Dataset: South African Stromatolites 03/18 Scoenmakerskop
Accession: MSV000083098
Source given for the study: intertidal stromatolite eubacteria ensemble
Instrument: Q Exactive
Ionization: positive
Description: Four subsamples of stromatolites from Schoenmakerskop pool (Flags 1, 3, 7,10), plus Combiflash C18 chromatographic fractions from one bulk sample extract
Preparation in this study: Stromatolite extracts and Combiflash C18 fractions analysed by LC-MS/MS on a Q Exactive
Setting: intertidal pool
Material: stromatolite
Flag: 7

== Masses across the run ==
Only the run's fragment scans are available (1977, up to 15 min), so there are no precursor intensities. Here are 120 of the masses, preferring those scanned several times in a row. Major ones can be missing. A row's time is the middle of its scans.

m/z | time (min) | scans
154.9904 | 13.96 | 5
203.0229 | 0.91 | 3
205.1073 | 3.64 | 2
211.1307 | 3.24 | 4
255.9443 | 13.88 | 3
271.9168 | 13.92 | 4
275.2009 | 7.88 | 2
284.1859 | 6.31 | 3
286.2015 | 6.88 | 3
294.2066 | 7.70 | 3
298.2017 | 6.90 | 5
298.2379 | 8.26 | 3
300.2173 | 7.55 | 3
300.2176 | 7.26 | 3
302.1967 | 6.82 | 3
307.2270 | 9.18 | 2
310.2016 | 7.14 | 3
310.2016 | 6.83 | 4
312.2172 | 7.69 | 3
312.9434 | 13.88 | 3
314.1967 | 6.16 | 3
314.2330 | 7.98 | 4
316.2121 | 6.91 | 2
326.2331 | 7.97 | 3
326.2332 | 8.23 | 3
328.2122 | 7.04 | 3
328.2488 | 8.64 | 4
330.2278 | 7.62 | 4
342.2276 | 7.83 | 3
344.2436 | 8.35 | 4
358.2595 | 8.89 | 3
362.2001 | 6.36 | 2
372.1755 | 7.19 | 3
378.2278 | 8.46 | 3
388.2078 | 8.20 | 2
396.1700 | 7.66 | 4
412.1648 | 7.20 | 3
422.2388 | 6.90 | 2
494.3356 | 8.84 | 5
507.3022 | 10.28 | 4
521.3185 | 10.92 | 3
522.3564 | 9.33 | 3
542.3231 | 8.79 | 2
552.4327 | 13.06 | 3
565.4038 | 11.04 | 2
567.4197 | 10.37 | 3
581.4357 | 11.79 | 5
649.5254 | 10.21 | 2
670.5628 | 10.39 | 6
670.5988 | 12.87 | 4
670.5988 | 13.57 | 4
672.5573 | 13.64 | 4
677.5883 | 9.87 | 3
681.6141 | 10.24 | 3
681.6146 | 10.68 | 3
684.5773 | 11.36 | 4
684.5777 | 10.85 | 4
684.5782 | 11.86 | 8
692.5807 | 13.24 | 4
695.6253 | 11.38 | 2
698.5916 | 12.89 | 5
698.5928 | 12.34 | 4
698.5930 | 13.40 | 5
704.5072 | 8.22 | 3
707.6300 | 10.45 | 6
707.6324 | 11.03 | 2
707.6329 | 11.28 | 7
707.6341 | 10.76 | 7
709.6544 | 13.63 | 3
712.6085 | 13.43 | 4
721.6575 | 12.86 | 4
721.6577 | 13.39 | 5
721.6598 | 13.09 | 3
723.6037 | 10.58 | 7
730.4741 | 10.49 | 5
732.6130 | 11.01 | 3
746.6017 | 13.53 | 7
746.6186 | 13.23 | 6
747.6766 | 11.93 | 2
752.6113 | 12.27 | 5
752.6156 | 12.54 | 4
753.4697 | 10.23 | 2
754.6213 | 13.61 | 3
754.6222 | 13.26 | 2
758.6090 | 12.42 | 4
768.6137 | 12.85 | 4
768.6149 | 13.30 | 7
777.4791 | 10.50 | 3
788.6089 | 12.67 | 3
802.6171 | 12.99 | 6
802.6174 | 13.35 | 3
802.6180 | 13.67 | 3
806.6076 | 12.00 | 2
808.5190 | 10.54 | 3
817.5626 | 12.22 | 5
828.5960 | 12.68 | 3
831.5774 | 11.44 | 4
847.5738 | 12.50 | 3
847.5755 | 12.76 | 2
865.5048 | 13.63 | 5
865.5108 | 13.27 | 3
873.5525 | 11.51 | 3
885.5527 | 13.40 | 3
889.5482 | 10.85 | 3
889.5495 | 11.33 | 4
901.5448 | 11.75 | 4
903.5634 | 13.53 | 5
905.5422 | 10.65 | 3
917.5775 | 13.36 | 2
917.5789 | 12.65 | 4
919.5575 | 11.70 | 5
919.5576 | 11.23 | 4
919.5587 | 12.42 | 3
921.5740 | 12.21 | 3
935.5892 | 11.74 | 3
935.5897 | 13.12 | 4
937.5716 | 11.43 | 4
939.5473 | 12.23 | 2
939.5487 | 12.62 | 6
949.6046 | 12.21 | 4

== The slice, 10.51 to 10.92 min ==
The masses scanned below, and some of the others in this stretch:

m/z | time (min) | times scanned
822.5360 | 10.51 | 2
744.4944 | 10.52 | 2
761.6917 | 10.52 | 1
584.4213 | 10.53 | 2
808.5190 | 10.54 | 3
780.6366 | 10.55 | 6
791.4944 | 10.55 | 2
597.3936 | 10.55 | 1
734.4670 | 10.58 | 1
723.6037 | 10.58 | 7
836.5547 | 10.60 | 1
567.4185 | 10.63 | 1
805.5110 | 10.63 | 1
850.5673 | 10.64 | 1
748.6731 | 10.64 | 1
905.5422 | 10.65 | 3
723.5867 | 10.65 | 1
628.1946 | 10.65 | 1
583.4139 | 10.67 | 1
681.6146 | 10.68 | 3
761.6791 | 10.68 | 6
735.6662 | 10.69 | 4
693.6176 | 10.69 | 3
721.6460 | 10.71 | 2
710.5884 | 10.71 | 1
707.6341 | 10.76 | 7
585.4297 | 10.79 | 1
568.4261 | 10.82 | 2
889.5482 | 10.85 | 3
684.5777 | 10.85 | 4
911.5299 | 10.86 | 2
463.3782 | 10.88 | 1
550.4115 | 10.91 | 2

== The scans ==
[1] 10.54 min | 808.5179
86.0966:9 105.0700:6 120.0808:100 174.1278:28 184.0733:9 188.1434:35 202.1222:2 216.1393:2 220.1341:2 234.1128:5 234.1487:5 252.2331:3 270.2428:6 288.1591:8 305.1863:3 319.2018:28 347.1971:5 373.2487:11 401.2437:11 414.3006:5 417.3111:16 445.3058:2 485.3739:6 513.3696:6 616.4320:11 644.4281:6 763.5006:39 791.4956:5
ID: Fragments with one fitting formula: 174.1278 C12H16N+, 120.0808 C8H10N+, 105.0700 C8H9+, 86.0966 C5H12N+. Commonly read as 120.0808 (phenylalanine immonium), though other structures fit. Formula: undetermined. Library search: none.

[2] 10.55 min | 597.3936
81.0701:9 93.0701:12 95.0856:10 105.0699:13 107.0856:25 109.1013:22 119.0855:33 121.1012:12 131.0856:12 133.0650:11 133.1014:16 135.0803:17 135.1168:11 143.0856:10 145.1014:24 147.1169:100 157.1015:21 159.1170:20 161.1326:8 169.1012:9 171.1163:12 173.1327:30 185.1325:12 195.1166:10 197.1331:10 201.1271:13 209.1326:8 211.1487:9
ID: Composition C40H53O4+; not identified further. (p = 1.00). Likely class: Prenol lipids.
Annotated peaks: 211.1487 C16H19+; 209.1326 C16H17+; 201.1271 C14H17O+; 197.1331 C15H17+; 195.1166 C15H15+; 185.1325 C14H17+; 173.1327 C13H17+; 171.1163 C13H15+; 169.1012 C13H13+; 161.1326 C12H17+; 159.1170 C12H15+; 157.1015 C12H13+; 147.1169 C11H15+; 145.1014 C11H13+; 143.0856 C11H11+; 135.1168 C10H15+; 135.0803 C9H11O+; 133.1014 C10H13+; 133.0650 C9H9O+; 131.0856 C10H11+; 121.1012 C9H13+; 119.0855 C9H11+; 109.1013 C8H13+; 107.0856 C8H11+; 105.0699 C8H9+; 95.0856 C7H11+; 93.0701 C7H9+; 81.0701 C6H9+

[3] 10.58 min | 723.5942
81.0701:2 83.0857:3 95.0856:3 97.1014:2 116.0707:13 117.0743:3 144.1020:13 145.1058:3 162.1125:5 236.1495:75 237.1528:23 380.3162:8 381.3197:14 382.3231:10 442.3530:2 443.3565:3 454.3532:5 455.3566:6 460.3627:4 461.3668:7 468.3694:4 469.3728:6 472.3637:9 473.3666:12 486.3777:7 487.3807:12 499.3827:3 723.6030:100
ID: Fragments with one fitting formula: 162.1125 C7H16NO3+, 144.1020 C7H14NO2+, 116.0707 C5H10NO2+. Formula: undetermined. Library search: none.

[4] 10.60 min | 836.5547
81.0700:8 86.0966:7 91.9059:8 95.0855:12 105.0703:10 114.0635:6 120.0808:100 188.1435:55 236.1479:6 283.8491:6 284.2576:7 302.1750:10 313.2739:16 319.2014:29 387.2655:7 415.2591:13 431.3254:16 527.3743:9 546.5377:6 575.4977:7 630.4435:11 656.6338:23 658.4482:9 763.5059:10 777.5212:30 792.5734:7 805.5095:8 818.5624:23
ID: Fragments with one fitting formula: 120.0808 C8H10N+, 105.0703 C8H9+, 95.0855 C7H11+, 86.0966 C5H12N+, 81.0700 C6H9+. Commonly read as 120.0808 (phenylalanine immonium), though other structures fit. Formula: undetermined. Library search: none.

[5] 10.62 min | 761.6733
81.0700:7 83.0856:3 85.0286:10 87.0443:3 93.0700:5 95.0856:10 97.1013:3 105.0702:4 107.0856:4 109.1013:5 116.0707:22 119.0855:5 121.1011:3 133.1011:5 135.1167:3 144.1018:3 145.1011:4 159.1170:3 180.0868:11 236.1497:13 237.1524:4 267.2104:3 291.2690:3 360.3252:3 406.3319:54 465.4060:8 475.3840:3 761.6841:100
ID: Fragments with one fitting formula: 159.1170 C12H15+, 145.1011 C11H13+, 144.1018 C7H14NO2+, 135.1167 C10H15+, 133.1011 C10H13+, 121.1011 C9H13+, 119.0855 C9H11+, 116.0707 C5H10NO2+, 109.1013 C8H13+, 107.0856 C8H11+, 105.0702 C8H9+, 97.1013 C7H13+, 95.0856 C7H11+, 93.0700 C7H9+, 87.0443 C4H7O2+, 85.0286 C4H5O2+, 83.0856 C6H11+, 81.0700 C6H9+. Formula: undetermined. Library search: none.

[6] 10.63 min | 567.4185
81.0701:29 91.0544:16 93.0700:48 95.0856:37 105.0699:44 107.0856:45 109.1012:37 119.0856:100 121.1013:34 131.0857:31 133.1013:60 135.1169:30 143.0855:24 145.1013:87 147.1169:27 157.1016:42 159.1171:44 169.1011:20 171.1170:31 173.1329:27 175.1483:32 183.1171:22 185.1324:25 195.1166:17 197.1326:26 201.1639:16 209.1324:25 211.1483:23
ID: Likely formula C40H54O2 ([M+H]+, ion C40H55O2+). (p = 0.85).
Annotated peaks: 211.1483 C16H19+; 209.1324 C16H17+; 201.1639 C15H21+; 197.1326 C15H17+; 195.1166 C15H15+; 185.1324 C14H17+; 183.1171 C14H15+; 175.1483 C13H19+; 173.1329 C13H17+; 171.1170 C13H15+; 169.1011 C13H13+; 159.1171 C12H15+; 157.1016 C12H13+; 147.1169 C11H15+; 145.1013 C11H13+; 143.0855 C11H11+; 135.1169 C10H15+; 133.1013 C10H13+; 131.0857 C10H11+; 121.1013 C9H13+; 119.0856 C9H11+; 109.1012 C8H13+; 107.0856 C8H11+; 105.0699 C8H9+; 95.0856 C7H11+; 93.0700 C7H9+; 91.0544 C7H7+; 81.0701 C6H9+

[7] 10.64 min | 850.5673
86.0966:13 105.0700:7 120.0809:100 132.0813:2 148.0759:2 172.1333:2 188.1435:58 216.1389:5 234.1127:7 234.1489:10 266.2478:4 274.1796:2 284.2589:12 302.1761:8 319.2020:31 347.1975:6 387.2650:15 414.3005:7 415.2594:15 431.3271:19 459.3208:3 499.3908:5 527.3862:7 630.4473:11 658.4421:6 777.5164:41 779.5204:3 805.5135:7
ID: Fragments with one fitting formula: 120.0809 C8H10N+, 105.0700 C8H9+, 86.0966 C5H12N+. Commonly read as 120.0809 (phenylalanine immonium), though other structures fit. Formula: undetermined. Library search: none.

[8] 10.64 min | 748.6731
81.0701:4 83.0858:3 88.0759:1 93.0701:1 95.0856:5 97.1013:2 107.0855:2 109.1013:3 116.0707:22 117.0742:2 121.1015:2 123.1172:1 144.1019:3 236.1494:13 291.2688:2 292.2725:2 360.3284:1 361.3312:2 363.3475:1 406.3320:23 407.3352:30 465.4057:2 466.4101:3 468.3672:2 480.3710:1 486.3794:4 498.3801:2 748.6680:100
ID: Fragments with one fitting formula: 144.1019 C7H14NO2+, 121.1015 C9H13+, 116.0707 C5H10NO2+, 109.1013 C8H13+, 107.0855 C8H11+, 97.1013 C7H13+, 95.0856 C7H11+, 83.0858 C6H11+, 81.0701 C6H9+. Formula: undetermined. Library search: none.

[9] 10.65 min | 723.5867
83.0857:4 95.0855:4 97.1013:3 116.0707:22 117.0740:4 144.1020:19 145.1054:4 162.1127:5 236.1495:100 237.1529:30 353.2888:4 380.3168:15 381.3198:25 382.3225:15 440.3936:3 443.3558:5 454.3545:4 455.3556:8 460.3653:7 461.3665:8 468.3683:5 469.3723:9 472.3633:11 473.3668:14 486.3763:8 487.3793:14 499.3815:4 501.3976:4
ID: Fragments with one fitting formula: 144.1020 C7H14NO2+, 116.0707 C5H10NO2+. Formula: undetermined. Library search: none.

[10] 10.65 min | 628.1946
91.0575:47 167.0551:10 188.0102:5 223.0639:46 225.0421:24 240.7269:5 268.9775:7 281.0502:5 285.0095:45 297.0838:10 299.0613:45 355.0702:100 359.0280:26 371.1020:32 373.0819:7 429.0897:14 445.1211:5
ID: Reads as siloxane background ion. (p = 0.95)

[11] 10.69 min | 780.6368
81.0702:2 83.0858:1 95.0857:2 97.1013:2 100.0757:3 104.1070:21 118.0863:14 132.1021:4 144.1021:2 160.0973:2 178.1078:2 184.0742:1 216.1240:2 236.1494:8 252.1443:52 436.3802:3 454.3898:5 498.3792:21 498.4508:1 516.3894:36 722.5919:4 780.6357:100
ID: Tentative composition C46H86NO8+. (p = 0.62).
Annotated peaks: 780.6357 precursor; 722.5919 C43H80NO7+ loss of C3H6O; 516.3894 C28H54NO7+; 498.3792 C28H52NO6+; 454.3898 C27H52NO4+; 436.3802 C27H50NO3+; 252.1443 C10H22NO6+; 236.1494 C10H22NO5+; 216.1240 C10H18NO4+; 132.1021 C6H14NO2+; 118.0863 C5H12NO2+; 104.1070 C5H14NO+; 100.0757 C5H10NO+

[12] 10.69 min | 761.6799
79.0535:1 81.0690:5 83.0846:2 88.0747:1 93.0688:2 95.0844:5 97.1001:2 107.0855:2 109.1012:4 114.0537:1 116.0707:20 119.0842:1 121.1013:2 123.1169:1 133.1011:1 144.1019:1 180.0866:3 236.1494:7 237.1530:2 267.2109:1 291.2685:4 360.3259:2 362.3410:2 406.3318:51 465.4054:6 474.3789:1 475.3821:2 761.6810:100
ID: Fragments with one fitting formula: 116.0707 C5H10NO2+, 109.1012 C8H13+. Formula: undetermined. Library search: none.

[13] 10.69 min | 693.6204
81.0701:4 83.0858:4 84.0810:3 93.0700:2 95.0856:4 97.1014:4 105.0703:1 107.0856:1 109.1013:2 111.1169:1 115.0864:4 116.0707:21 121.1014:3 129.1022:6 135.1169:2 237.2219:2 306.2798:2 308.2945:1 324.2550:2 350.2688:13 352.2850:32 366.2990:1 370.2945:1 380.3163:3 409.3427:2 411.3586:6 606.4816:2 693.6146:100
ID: Fragments with one fitting formula: 135.1169 C10H15+, 129.1022 C6H13N2O+, 121.1014 C9H13+, 116.0707 C5H10NO2+, 115.0864 C5H11N2O+, 109.1013 C8H13+, 97.1014 C7H13+, 95.0856 C7H11+, 93.0700 C7H9+, 84.0810 C5H10N+, 83.0858 C6H11+, 81.0701 C6H9+. Formula: undetermined. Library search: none.

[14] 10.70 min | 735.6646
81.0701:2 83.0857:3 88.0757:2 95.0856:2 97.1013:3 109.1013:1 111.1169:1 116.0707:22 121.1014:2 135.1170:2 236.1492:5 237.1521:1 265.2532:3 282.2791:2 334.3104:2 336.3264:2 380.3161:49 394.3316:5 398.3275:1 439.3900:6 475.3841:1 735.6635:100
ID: Fragments with one fitting formula: 116.0707 C5H10NO2+, 97.1013 C7H13+, 83.0857 C6H11+. Formula: undetermined. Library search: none.

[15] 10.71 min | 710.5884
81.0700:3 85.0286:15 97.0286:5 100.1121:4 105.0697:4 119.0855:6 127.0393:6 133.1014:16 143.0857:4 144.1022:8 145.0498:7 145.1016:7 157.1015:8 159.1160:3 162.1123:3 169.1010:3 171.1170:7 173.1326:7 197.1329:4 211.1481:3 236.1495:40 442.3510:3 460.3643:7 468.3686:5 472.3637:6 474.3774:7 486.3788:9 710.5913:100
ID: Fragments with one fitting formula: 173.1326 C13H17+, 171.1170 C13H15+, 169.1010 C13H13+, 162.1123 C7H16NO3+, 157.1015 C12H13+, 145.1016 C11H13+, 145.0498 C6H9O4+, 144.1022 C7H14NO2+, 143.0857 C11H11+, 133.1014 C10H13+, 127.0393 C6H7O3+, 119.0855 C9H11+, 105.0697 C8H9+, 100.1121 C6H14N+, 97.0286 C5H5O2+, 85.0286 C4H5O2+, 81.0700 C6H9+. Formula: undetermined. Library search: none.

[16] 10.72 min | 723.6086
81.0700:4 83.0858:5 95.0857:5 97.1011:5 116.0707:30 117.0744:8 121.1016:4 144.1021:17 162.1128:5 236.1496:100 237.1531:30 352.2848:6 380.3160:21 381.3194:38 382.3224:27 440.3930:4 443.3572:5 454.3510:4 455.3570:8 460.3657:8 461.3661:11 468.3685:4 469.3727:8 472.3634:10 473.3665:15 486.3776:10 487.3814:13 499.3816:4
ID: Fragments with one fitting formula: 144.1021 C7H14NO2+, 116.0707 C5H10NO2+, 83.0858 C6H11+. Formula: undetermined. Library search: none.

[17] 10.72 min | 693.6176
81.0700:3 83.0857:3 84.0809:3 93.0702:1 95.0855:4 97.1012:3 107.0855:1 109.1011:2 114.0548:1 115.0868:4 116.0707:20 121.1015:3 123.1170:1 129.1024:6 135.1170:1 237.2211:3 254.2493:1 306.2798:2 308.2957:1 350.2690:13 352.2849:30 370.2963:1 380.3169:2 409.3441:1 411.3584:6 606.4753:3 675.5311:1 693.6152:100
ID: Tentative composition C42H81N2O5+. A better scan would help confirm this. (p = 0.52).
Annotated peaks: 693.6152 precursor; 411.3584 C24H47N2O3+; 409.3441 C24H45N2O3+; 380.3169 C23H42NO3+; 352.2849 C21H38NO3+; 350.2690 C21H36NO3+; 306.2798 C20H36NO+; 237.2211 C16H29O+; 135.1170 C10H15+; 129.1024 C6H13N2O+; 121.1015 C9H13+; 116.0707 C5H10NO2+; 115.0868 C5H11N2O+; 114.0548 C5H8NO2+; 109.1011 C8H13+; 97.1012 C7H13+; 95.0855 C7H11+; 84.0809 C5H10N+; 83.0857 C6H11+; 81.0700 C6H9+

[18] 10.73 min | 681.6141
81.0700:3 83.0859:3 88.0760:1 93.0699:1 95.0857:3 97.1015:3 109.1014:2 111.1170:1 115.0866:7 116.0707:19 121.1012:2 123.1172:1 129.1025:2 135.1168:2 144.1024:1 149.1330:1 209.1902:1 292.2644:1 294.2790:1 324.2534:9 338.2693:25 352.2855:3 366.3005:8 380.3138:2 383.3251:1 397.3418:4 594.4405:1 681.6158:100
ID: Likely formula C41H80N2O5 ([M+H]+, ion C41H81N2O5+). (p = 0.91).
Candidates for C41H80N2O5 [M+H]+, with the chance of each: CCCCCCCCCCCCCCCCCCC(=O)OC(CCCCCCCC)CCCCCCCC(=O)NC(CCCN)C(=O)O: 0.04; CCCCCCCCCCCCCCCCCCCCC(=O)OC(CCCCCCC)CCCCCCC(=O)NC(CCCN)C(=O)O: 0.03; CCCCCCCCCCCCCCCCCC(=O)OC(CCCCCCCCC)CCCCCCCC(=O)NC(CCCN)C(=O)O: 0.03; none of these: 0.90
Annotated peaks: 681.6158 precursor; 397.3418 C23H45N2O3+; 366.3005 C22H40NO3+; 352.2855 C21H38NO3+; 338.2693 C20H36NO3+; 324.2534 C19H34NO3+; 294.2790 C19H36NO+; 292.2644 C19H34NO+; 149.1330 C11H17+; 135.1168 C10H15+; 129.1025 C6H13N2O+; 123.1172 C9H15+; 121.1012 C9H13+; 116.0707 C5H10NO2+; 115.0866 C5H11N2O+; 111.1170 C8H15+; 109.1014 C8H13+; 97.1015 C7H13+; 95.0857 C7H11+; 88.0760 C4H10NO+; 83.0859 C6H11+; 81.0700 C6H9+

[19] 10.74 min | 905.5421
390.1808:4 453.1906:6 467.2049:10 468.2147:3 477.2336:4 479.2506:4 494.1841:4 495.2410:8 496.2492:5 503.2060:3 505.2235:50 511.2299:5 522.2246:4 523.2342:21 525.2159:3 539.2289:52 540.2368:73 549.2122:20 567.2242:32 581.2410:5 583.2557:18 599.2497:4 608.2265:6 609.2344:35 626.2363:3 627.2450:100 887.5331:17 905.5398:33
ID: Likely formula C54H72N4O8 ([M+H]+, ion C54H73N4O8+). (p = 0.91). Likely class: Tetrapyrroles and derivatives.
Annotated peaks: 905.5398 precursor; 887.5331 C54H71N4O7+ loss of H2O; 627.2450 C34H35N4O8+; 609.2344 C34H33N4O7+; 583.2557 C33H35N4O6+; 581.2410 C33H33N4O6+; 567.2242 C32H31N4O6+; 549.2122 C32H29N4O5+; 539.2289 C31H31N4O5+; 496.2492 C32H34NO4+; 453.1906 C26H29O7+

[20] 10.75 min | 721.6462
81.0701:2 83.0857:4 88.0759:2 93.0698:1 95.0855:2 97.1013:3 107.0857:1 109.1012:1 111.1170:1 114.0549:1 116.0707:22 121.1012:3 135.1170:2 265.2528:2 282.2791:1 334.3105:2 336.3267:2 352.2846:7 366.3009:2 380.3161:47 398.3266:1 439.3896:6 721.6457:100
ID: Formula candidates: C44H85N2O5+ 0.70. Under C44H85N2O5+: fragment formulas: 439.3896 C26H51N2O3+, 380.3161 C23H42NO3+, 366.3009 C22H40NO3+, 352.2846 C21H38NO3+, 265.2528 C18H33O+, 135.1170 C10H15+, 121.1012 C9H13+, 116.0707 C5H10NO2+, 97.1013 C7H13+, 95.0855 C7H11+, 83.0857 C6H11+, 81.0701 C6H9+. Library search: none.

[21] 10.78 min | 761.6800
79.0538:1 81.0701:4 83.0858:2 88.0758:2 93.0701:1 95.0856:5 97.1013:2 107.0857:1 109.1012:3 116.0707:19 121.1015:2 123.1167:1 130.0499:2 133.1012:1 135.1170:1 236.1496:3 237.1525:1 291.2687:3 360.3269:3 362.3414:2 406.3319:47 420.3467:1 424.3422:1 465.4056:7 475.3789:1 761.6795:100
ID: Fragments with one fitting formula: 116.0707 C5H10NO2+, 109.1012 C8H13+, 95.0856 C7H11+, 81.0701 C6H9+. Formula: undetermined. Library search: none.

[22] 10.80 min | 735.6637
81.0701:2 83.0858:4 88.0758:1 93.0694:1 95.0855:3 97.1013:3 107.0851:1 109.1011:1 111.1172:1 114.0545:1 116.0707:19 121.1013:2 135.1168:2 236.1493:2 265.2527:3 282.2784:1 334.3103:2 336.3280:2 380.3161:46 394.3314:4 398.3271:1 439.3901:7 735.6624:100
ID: Fragments with one fitting formula: 116.0707 C5H10NO2+, 97.1013 C7H13+, 95.0855 C7H11+, 83.0858 C6H11+. Formula candidates: C45H87N2O5+ 0.13. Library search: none.

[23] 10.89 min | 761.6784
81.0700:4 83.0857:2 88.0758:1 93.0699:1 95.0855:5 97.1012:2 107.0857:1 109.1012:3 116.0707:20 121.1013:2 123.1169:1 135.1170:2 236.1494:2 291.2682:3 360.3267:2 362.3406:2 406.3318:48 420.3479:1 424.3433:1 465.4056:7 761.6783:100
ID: Fragments with one fitting formula: 116.0707 C5H10NO2+, 109.1012 C8H13+, 95.0855 C7H11+, 81.0700 C6H9+. Formula: undetermined. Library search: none.

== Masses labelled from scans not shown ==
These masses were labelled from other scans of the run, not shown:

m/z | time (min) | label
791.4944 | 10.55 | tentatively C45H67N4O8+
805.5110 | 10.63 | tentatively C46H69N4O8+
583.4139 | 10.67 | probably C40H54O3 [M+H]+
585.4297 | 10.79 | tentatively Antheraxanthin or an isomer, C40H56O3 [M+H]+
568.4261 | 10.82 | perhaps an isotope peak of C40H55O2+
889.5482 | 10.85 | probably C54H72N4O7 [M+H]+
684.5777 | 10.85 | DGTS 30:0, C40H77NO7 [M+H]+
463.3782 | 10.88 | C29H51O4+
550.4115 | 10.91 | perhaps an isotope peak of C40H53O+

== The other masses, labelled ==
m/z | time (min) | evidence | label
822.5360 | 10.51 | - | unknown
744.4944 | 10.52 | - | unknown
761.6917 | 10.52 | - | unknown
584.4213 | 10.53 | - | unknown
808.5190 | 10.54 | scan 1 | unknown
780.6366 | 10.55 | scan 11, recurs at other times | tentatively C46H86NO8+ (perhaps background, or a peak's tail)
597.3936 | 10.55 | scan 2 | C40H53O4+
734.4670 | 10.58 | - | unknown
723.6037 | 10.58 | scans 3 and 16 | unknown
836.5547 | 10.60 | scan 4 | unknown
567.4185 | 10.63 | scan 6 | probably C40H54O2 [M+H]+
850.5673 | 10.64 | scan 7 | unknown
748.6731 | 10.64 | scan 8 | unknown
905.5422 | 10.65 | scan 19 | probably C54H72N4O8 [M+H]+
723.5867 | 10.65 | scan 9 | unknown
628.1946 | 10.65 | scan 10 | probably a siloxane background ion
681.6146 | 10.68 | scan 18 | probably C41H80N2O5 [M+H]+
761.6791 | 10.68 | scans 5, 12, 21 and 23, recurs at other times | unknown (perhaps background, or a peak's tail)
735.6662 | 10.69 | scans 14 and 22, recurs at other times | unknown (perhaps background, or a peak's tail)
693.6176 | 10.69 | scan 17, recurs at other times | tentatively C42H81N2O5+ (perhaps background, or a peak's tail)
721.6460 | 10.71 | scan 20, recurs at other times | unknown (perhaps background, or a peak's tail)
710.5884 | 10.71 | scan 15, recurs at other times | unknown (perhaps background, or a peak's tail)
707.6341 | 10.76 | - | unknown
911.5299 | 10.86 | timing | probably [M+Na]+ of the molecule that gives 889.5482 (C54H72N4O7)

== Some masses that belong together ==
- At 10.85 min, 2 masses probably come from one molecule, C54H72N4O7: 889.5482 [M+H]+ and 911.5299 [M+Na]+.